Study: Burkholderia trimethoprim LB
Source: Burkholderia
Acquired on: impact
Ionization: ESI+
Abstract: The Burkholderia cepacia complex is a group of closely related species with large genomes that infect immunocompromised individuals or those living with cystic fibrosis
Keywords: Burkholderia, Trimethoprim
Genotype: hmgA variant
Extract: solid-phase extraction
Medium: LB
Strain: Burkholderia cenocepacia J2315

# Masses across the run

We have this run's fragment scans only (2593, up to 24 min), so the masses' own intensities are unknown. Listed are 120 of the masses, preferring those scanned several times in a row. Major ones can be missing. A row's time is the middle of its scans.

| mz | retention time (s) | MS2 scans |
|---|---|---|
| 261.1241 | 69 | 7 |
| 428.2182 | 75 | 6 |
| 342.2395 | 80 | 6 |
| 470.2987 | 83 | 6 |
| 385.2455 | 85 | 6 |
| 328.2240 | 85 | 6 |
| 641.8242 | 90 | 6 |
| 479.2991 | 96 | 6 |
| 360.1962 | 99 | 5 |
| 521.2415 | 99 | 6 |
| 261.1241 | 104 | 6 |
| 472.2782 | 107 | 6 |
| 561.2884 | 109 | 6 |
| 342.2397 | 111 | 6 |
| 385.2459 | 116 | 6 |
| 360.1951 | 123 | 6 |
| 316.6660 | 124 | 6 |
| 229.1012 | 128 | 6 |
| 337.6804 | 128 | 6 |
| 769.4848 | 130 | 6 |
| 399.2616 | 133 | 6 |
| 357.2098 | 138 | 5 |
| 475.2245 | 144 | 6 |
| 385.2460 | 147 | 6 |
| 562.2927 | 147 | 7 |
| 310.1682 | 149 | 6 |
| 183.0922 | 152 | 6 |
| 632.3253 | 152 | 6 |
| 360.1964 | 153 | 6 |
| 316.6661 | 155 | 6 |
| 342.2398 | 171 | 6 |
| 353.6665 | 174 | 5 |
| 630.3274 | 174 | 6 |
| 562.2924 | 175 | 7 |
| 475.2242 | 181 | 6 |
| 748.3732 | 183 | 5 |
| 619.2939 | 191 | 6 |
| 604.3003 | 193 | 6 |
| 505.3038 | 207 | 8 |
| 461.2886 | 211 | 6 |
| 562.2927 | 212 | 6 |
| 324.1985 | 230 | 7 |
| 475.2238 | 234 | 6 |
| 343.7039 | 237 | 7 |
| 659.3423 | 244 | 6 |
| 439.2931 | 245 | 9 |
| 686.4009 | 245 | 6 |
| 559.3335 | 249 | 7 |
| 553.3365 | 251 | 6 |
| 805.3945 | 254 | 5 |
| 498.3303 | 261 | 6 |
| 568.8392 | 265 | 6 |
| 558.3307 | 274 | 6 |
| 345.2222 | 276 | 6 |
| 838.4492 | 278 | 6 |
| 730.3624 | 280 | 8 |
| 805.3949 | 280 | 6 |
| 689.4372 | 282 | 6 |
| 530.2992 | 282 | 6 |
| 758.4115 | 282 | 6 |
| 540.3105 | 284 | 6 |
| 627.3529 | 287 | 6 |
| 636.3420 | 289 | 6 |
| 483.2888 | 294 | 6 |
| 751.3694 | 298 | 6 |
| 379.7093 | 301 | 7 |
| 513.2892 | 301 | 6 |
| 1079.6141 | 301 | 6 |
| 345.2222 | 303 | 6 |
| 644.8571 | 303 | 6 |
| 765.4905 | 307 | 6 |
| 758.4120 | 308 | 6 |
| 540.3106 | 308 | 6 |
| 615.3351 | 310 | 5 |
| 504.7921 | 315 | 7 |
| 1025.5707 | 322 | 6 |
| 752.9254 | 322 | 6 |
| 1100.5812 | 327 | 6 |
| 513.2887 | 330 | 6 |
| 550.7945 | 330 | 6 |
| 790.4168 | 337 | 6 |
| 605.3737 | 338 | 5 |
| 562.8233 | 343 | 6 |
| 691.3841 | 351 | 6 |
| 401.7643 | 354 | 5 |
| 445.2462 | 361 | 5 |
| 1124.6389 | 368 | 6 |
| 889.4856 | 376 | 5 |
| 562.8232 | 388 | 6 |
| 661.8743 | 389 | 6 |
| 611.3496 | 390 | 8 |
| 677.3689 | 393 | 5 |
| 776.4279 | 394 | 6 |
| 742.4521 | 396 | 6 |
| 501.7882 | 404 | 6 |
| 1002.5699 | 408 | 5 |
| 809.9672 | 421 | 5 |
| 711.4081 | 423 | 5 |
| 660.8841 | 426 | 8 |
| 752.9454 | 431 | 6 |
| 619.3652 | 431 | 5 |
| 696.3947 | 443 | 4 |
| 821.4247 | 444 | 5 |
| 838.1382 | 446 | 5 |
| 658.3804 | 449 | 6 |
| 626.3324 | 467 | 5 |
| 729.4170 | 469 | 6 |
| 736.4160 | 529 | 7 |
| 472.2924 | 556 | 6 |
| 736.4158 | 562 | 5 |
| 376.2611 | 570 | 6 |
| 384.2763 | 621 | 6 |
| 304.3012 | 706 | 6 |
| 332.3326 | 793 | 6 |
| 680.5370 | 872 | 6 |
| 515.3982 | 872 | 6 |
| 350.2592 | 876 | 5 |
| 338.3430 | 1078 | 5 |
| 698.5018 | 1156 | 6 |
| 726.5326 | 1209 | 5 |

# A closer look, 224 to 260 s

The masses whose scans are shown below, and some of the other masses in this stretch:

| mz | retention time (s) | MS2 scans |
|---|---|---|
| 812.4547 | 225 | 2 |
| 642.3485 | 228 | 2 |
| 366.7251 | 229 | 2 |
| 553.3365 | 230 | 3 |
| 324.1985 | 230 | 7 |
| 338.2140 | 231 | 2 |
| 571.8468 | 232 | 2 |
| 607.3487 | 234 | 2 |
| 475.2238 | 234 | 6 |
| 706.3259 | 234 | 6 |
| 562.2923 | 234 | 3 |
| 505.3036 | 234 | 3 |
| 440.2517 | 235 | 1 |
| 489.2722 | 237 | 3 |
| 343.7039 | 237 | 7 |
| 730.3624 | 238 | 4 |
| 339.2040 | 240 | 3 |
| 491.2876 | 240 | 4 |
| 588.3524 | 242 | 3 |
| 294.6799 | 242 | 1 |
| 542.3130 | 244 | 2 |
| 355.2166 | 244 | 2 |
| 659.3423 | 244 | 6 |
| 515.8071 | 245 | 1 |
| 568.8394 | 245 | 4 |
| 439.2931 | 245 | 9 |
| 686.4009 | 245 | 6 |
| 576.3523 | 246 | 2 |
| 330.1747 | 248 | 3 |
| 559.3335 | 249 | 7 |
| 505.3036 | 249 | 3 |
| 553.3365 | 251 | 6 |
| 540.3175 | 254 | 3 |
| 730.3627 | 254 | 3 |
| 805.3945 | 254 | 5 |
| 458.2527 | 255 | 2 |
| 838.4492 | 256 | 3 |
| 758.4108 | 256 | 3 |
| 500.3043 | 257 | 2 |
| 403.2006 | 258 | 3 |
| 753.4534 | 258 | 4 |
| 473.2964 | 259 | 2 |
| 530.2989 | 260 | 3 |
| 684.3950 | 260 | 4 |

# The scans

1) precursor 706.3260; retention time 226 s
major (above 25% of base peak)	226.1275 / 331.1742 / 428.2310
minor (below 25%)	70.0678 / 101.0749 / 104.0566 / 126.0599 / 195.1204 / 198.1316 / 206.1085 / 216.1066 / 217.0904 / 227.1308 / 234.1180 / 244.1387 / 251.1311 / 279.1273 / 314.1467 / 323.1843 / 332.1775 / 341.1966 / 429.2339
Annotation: C32H48N7O9S+; most likely C32H47N7O9S as [M+H]+. No structure assigned. Confidence 0.85. Class: Polypeptides. This scan alone may not settle the call.
Possible structures for C32H47N7O9S [M+H]+ (probability):
  CSCCC(N)C(=O)NC(Cc1ccccc1)C(=O)N1CCCC1C(=O)N1CCCC1C(=O)NC(CCC(N)=O)C(=O)NC(CO)C(=O)O (in silico) 0.15
  none of these 0.85

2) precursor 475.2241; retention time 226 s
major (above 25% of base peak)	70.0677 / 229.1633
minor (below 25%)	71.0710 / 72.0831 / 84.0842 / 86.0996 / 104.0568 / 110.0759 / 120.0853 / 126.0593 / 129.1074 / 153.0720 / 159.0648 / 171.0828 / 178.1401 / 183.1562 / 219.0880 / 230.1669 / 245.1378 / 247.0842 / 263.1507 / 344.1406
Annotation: Tentative composition C20H35N4O7S+. This scan alone may not settle the call.

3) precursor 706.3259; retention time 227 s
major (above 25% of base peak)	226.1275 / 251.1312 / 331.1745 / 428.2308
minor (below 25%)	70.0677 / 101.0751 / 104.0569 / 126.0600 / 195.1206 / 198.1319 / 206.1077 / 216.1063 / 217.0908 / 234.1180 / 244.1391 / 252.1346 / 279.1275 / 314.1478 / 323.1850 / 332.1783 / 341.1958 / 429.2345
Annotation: C32H48N7O9S+; most likely C32H47N7O9S as [M+H]+. No structure assigned. Confidence 0.88. Class: Polypeptides. This scan alone may not settle the call.
Possible structures for C32H47N7O9S [M+H]+ (probability):
  CSCCC(N)C(=O)NC(Cc1ccccc1)C(=O)N1CCCC1C(=O)N1CCCC1C(=O)NC(CCC(N)=O)C(=O)NC(CO)C(=O)O (in silico) 0.15
  none of these 0.85

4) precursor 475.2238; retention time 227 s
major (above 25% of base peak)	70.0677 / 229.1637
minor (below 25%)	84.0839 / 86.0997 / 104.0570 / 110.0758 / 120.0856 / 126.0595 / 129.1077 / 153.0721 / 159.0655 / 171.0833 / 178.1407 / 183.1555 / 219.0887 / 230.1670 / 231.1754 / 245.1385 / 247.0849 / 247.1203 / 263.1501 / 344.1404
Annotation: The ion is C20H35N4O7S+. This scan alone may not settle the call.

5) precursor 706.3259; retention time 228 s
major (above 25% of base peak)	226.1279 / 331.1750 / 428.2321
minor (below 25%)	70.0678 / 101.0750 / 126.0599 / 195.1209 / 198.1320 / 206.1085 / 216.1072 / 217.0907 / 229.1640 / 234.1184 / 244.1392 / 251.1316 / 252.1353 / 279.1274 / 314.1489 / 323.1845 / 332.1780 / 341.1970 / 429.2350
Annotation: C32H48N7O9S+; most likely C32H47N7O9S as [M+H]+. No structure assigned. Confidence 0.87. Class: Polypeptides. This scan alone may not settle the call.
Possible structures for C32H47N7O9S [M+H]+ (probability):
  CSCCC(N)C(=O)NC(Cc1ccccc1)C(=O)N1CCCC1C(=O)N1CCCC1C(=O)NC(CCC(N)=O)C(=O)NC(CO)C(=O)O (in silico) 0.15
  none of these 0.85

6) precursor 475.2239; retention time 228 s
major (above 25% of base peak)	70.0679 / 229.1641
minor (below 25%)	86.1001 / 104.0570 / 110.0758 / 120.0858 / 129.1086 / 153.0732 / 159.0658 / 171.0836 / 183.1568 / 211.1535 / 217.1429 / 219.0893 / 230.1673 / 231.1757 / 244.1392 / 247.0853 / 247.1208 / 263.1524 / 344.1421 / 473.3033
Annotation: The ion is C20H35N4O7S+. This scan alone may not settle the call.

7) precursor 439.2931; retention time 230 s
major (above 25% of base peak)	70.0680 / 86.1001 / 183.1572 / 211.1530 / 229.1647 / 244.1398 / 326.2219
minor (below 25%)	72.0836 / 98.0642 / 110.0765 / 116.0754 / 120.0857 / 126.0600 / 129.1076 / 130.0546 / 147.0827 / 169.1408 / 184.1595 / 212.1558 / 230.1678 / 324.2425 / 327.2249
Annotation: The ion is C22H39N4O5+. This scan alone may not settle the call.

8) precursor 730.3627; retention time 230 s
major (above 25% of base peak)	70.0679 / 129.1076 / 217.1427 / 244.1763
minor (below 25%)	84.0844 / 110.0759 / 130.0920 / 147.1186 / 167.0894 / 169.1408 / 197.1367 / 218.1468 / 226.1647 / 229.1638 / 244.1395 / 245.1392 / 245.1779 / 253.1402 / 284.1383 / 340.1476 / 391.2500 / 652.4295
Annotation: C35H52N7O8S+; most likely C35H51N7O8S as [M+H]+. No structure assigned. Confidence 0.91. Class: Carboxylic acids and derivatives. This scan alone may not settle the call.

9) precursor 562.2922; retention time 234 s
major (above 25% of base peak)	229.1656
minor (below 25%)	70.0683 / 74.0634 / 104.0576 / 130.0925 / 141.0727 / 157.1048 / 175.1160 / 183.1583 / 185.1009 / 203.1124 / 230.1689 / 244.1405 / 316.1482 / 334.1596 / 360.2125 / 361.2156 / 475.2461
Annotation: C24H44N5O8S+; most likely C24H43N5O8S as [M+H]+. No structure assigned. This scan alone may not settle the call. Confidence 0.86.

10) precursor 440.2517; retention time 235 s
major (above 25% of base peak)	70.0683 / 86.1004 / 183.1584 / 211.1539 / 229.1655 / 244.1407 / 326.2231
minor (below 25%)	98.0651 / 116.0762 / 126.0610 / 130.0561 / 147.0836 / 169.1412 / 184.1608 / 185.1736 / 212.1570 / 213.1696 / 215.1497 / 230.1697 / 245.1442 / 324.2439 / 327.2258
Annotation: The ion is C20H34N5O6+. This scan alone may not settle the call.

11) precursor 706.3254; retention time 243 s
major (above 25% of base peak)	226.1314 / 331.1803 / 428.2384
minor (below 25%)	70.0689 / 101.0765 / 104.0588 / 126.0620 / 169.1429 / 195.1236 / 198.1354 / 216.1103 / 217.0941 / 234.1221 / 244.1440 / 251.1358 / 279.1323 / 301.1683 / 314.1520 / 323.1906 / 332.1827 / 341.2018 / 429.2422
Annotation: C32H48N7O9S+; most likely C32H47N7O9S as [M+H]+. No structure assigned. Confidence 0.89. Class: Polypeptides. This scan alone may not settle the call.
Possible structures for C32H47N7O9S [M+H]+ (probability):
  CSCCC(N)C(=O)NC(Cc1ccccc1)C(=O)N1CCCC1C(=O)N1CCCC1C(=O)NC(CCC(N)=O)C(=O)NC(CO)C(=O)O (in silico) 0.15
  none of these 0.85

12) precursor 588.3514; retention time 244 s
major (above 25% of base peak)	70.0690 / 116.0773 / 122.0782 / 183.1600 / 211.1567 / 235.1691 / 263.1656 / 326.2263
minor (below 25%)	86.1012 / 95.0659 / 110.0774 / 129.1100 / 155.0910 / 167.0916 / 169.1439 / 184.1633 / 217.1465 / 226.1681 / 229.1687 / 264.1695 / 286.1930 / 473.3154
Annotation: Tentative composition C29H46N7O6+. This scan alone may not settle the call.

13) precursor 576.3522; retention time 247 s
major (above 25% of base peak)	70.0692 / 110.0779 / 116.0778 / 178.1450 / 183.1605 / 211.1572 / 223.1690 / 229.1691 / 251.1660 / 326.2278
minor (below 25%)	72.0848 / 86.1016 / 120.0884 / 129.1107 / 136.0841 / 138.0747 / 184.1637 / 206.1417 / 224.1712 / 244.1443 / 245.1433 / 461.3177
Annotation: C28H46N7O6+; most likely C28H45N7O6 as [M+H]+. No structure assigned. Confidence 0.85. Class: Polypeptides. This scan alone may not settle the call.

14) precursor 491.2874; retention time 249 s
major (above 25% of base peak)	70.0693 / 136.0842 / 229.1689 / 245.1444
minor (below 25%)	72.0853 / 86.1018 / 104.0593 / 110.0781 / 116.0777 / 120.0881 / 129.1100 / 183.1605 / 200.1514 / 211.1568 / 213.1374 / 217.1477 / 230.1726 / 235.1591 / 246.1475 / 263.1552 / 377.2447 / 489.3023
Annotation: C25H39N4O6+; most likely C25H38N4O6 as [M+H]+. No structure assigned. This scan alone may not settle the call. Confidence 0.90.
Possible structures for C25H38N4O6 [M+H]+ (probability):
  tyrosyl-l-valyl-l-prolyl-l-leucine, CC(C)CC(NC(=O)C1CCCN1C(=O)C(NC(=O)C(N)Cc1ccc(O)cc1)C(C)C)C(=O)O 0.13
  CCC(C)C(NC(=O)C1CCCN1C(=O)C(NC(=O)C(N)Cc1ccc(O)cc1)C(C)C)C(=O)O (in silico) 0.04
  none of these 0.83

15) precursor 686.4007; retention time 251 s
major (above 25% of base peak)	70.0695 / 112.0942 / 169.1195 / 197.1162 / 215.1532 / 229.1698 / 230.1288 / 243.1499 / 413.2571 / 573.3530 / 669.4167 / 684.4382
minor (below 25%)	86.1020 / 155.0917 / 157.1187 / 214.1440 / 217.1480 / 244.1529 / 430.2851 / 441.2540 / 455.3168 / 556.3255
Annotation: C33H52N9O7+; most likely C33H51N9O7 as [M+H]+. No structure assigned. This scan alone may not settle the call. Confidence 0.83.
Possible structures for C33H51N9O7 [M+H]+ (probability):
  CCC(C)C(NC(=O)C1CCCN1C(=O)C(Cc1ccccc1)NC(=O)C1CCCN1C(=O)CNC(=O)C(N)CCCNC(=N)N)C(=O)O 0.38
  none of these 0.62

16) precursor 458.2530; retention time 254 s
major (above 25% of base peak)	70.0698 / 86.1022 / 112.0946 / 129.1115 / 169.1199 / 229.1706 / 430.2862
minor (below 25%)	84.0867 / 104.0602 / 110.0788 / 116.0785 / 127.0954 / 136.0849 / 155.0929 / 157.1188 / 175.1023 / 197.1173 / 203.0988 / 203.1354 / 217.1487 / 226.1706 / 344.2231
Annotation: The ion is C22H32N7O4+. This scan alone may not settle the call.

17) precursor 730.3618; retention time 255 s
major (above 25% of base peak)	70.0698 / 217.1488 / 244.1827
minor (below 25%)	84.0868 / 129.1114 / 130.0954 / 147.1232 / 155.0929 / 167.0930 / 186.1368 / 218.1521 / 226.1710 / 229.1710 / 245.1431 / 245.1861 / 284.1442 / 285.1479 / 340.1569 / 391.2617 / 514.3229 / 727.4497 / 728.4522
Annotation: C35H52N7O8S+; most likely C35H51N7O8S as [M+H]+. No structure assigned. Confidence 0.86. Class: Carboxylic acids and derivatives. This scan alone may not settle the call.

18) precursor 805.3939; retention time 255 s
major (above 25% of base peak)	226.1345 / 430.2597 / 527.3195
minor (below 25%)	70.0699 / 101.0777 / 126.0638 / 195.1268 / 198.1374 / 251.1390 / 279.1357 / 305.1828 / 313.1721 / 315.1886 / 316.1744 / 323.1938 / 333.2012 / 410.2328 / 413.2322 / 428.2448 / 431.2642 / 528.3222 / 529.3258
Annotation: C37H57N8O10S+; most likely C37H56N8O10S as [M+H]+. No structure assigned. This scan alone may not settle the call. Confidence 0.82.
Possible structures for C37H56N8O10S [M+H]+ (probability):
  CSCCC(N)C(=O)NC(Cc1ccccc1)C(=O)N1CCCC1C(=O)N1CCCC1C(=O)NC(CCC(N)=O)C(=O)NC(CO)C(=O)NC(C(=O)O)C(C)C (in silico) 0.15
  none of these 0.85

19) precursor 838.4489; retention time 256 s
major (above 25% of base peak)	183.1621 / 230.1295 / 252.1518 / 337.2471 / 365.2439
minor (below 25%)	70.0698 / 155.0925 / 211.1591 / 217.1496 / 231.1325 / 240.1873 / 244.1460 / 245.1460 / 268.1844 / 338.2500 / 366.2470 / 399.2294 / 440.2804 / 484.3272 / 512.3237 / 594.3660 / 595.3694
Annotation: C41H60N9O10+; most likely C41H59N9O10 as [M+H]+. No structure assigned. Confidence 0.87. Class: Peptidomimetics. This scan alone may not settle the call.
Possible structures for C41H59N9O10 [M+H]+ (probability):
  CCC(C)C(NC(=O)C1CCCN1C(=O)CNC(=O)C1CCCN1C(=O)C(Cc1ccccc1)NC(=O)C1CCCN1)C(=O)N1CCCC1C(=O)NC(CC(N)=O)C(=O)O 0.42
  CC(C)CC(NC(=O)C1CCCN1C(=O)CNC(=O)C1CCCN1C(=O)C(Cc1ccccc1)NC(=O)C1CCCN1)C(=O)N1CCCC1C(=O)NC(CC(N)=O)C(=O)O (in silico) 0.04
  none of these 0.54

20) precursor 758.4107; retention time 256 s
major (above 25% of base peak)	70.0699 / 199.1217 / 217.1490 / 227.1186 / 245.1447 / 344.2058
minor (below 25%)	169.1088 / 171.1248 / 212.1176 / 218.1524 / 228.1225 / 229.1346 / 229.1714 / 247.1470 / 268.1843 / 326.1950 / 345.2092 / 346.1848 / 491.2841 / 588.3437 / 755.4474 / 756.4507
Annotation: Tentative composition C37H56N7O10+. This scan alone may not settle the call.

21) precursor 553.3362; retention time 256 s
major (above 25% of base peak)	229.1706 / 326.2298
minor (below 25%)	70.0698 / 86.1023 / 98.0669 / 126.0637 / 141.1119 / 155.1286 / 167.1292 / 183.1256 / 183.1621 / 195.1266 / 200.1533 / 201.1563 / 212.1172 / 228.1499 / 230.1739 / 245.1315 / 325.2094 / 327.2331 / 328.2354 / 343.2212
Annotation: C26H45N6O7+; most likely C26H44N6O7 as [M+H]+. No structure assigned. This scan alone may not settle the call. Confidence 0.90.

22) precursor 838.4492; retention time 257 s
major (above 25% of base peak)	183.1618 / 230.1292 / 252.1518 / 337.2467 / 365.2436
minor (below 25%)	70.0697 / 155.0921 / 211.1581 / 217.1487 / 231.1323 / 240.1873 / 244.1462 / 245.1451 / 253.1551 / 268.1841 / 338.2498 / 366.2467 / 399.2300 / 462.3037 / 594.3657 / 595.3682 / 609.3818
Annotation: C41H60N9O10+; most likely C41H59N9O10 as [M+H]+. No structure assigned. Confidence 0.90. Class: Peptidomimetics. This scan alone may not settle the call.
Possible structures for C41H59N9O10 [M+H]+ (probability):
  CCC(C)C(NC(=O)C1CCCN1C(=O)CNC(=O)C1CCCN1C(=O)C(Cc1ccccc1)NC(=O)C1CCCN1)C(=O)N1CCCC1C(=O)NC(CC(N)=O)C(=O)O 0.42
  CC(C)CC(NC(=O)C1CCCN1C(=O)CNC(=O)C1CCCN1C(=O)C(Cc1ccccc1)NC(=O)C1CCCN1)C(=O)N1CCCC1C(=O)NC(CC(N)=O)C(=O)O (in silico) 0.04
  none of these 0.54

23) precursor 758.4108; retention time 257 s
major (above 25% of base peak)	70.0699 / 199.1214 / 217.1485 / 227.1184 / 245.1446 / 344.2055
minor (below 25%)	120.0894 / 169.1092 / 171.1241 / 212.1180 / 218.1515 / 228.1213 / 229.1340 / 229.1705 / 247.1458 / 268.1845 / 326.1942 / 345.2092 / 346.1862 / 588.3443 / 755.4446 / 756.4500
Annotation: C37H56N7O10+; most likely C37H55N7O10 as [M+H]+. No structure assigned. This scan alone may not settle the call. Confidence 0.81.
Possible structures for C37H55N7O10 [M+H]+ (probability):
  CC(NC(=O)C(N)C(C)C)C(=O)N1CCCC1C(=O)NC(Cc1ccccc1)C(=O)N1CCCC1C(=O)NC(CCC(=O)O)C(=O)NC(C(=O)O)C(C)C (in silico) 0.18
  none of these 0.82

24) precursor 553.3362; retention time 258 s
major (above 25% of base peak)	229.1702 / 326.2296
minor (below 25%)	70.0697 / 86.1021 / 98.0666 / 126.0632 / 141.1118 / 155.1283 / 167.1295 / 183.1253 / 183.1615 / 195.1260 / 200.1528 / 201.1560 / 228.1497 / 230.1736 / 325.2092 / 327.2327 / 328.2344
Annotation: C26H45N6O7+; most likely C26H44N6O7 as [M+H]+. No structure assigned. Confidence 0.92. Class: Polypeptides. This scan alone may not settle the call.

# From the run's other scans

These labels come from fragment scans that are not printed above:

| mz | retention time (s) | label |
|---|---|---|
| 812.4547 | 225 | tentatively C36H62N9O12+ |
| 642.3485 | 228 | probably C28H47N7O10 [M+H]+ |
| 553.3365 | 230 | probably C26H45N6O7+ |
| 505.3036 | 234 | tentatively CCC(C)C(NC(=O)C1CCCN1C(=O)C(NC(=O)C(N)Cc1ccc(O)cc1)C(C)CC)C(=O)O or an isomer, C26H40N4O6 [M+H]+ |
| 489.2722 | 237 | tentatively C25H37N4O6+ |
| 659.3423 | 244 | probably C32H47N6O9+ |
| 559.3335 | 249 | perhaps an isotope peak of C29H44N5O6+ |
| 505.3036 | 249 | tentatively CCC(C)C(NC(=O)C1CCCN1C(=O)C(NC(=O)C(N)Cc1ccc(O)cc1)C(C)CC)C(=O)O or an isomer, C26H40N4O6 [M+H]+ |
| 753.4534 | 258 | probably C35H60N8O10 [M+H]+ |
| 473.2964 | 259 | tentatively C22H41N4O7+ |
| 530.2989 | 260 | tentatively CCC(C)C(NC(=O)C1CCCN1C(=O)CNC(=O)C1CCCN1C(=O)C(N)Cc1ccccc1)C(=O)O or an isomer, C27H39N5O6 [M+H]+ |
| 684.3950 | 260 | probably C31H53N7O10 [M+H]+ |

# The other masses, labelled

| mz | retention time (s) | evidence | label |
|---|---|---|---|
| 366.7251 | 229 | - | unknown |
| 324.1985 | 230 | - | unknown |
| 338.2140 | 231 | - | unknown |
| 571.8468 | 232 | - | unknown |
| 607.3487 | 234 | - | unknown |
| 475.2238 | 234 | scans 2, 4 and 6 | tentatively C20H35N4O7S+ |
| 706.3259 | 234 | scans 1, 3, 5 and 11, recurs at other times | probably C32H47N7O9S [M+H]+ (perhaps background, or a peak's tail) |
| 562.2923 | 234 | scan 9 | probably C24H43N5O8S [M+H]+ |
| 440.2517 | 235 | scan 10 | probably C20H34N5O6+ |
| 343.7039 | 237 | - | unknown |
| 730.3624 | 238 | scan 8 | probably C35H51N7O8S [M+H]+ |
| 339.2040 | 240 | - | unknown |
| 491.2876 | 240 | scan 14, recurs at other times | probably C25H38N4O6 [M+H]+ (perhaps background, or a peak's tail) |
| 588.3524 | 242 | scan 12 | tentatively C29H46N7O6+ |
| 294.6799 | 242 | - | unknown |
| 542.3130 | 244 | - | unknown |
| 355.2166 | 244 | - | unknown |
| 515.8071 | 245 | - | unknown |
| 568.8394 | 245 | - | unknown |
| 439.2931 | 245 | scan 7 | probably C22H39N4O5+ |
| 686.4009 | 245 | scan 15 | probably C33H51N9O7 [M+H]+ |
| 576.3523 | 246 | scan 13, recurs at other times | probably C28H45N7O6 [M+H]+ (perhaps background, or a peak's tail) |
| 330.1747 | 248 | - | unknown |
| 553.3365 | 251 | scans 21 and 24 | probably C26H44N6O7 [M+H]+ |
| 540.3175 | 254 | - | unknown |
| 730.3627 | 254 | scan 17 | probably C35H51N7O8S [M+H]+ |
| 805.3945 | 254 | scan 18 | probably C37H56N8O10S [M+H]+ |
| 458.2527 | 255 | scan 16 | probably C22H32N7O4+ |
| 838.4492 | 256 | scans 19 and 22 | probably C41H59N9O10 [M+H]+ |
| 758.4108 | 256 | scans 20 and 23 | probably C37H55N7O10 [M+H]+ |
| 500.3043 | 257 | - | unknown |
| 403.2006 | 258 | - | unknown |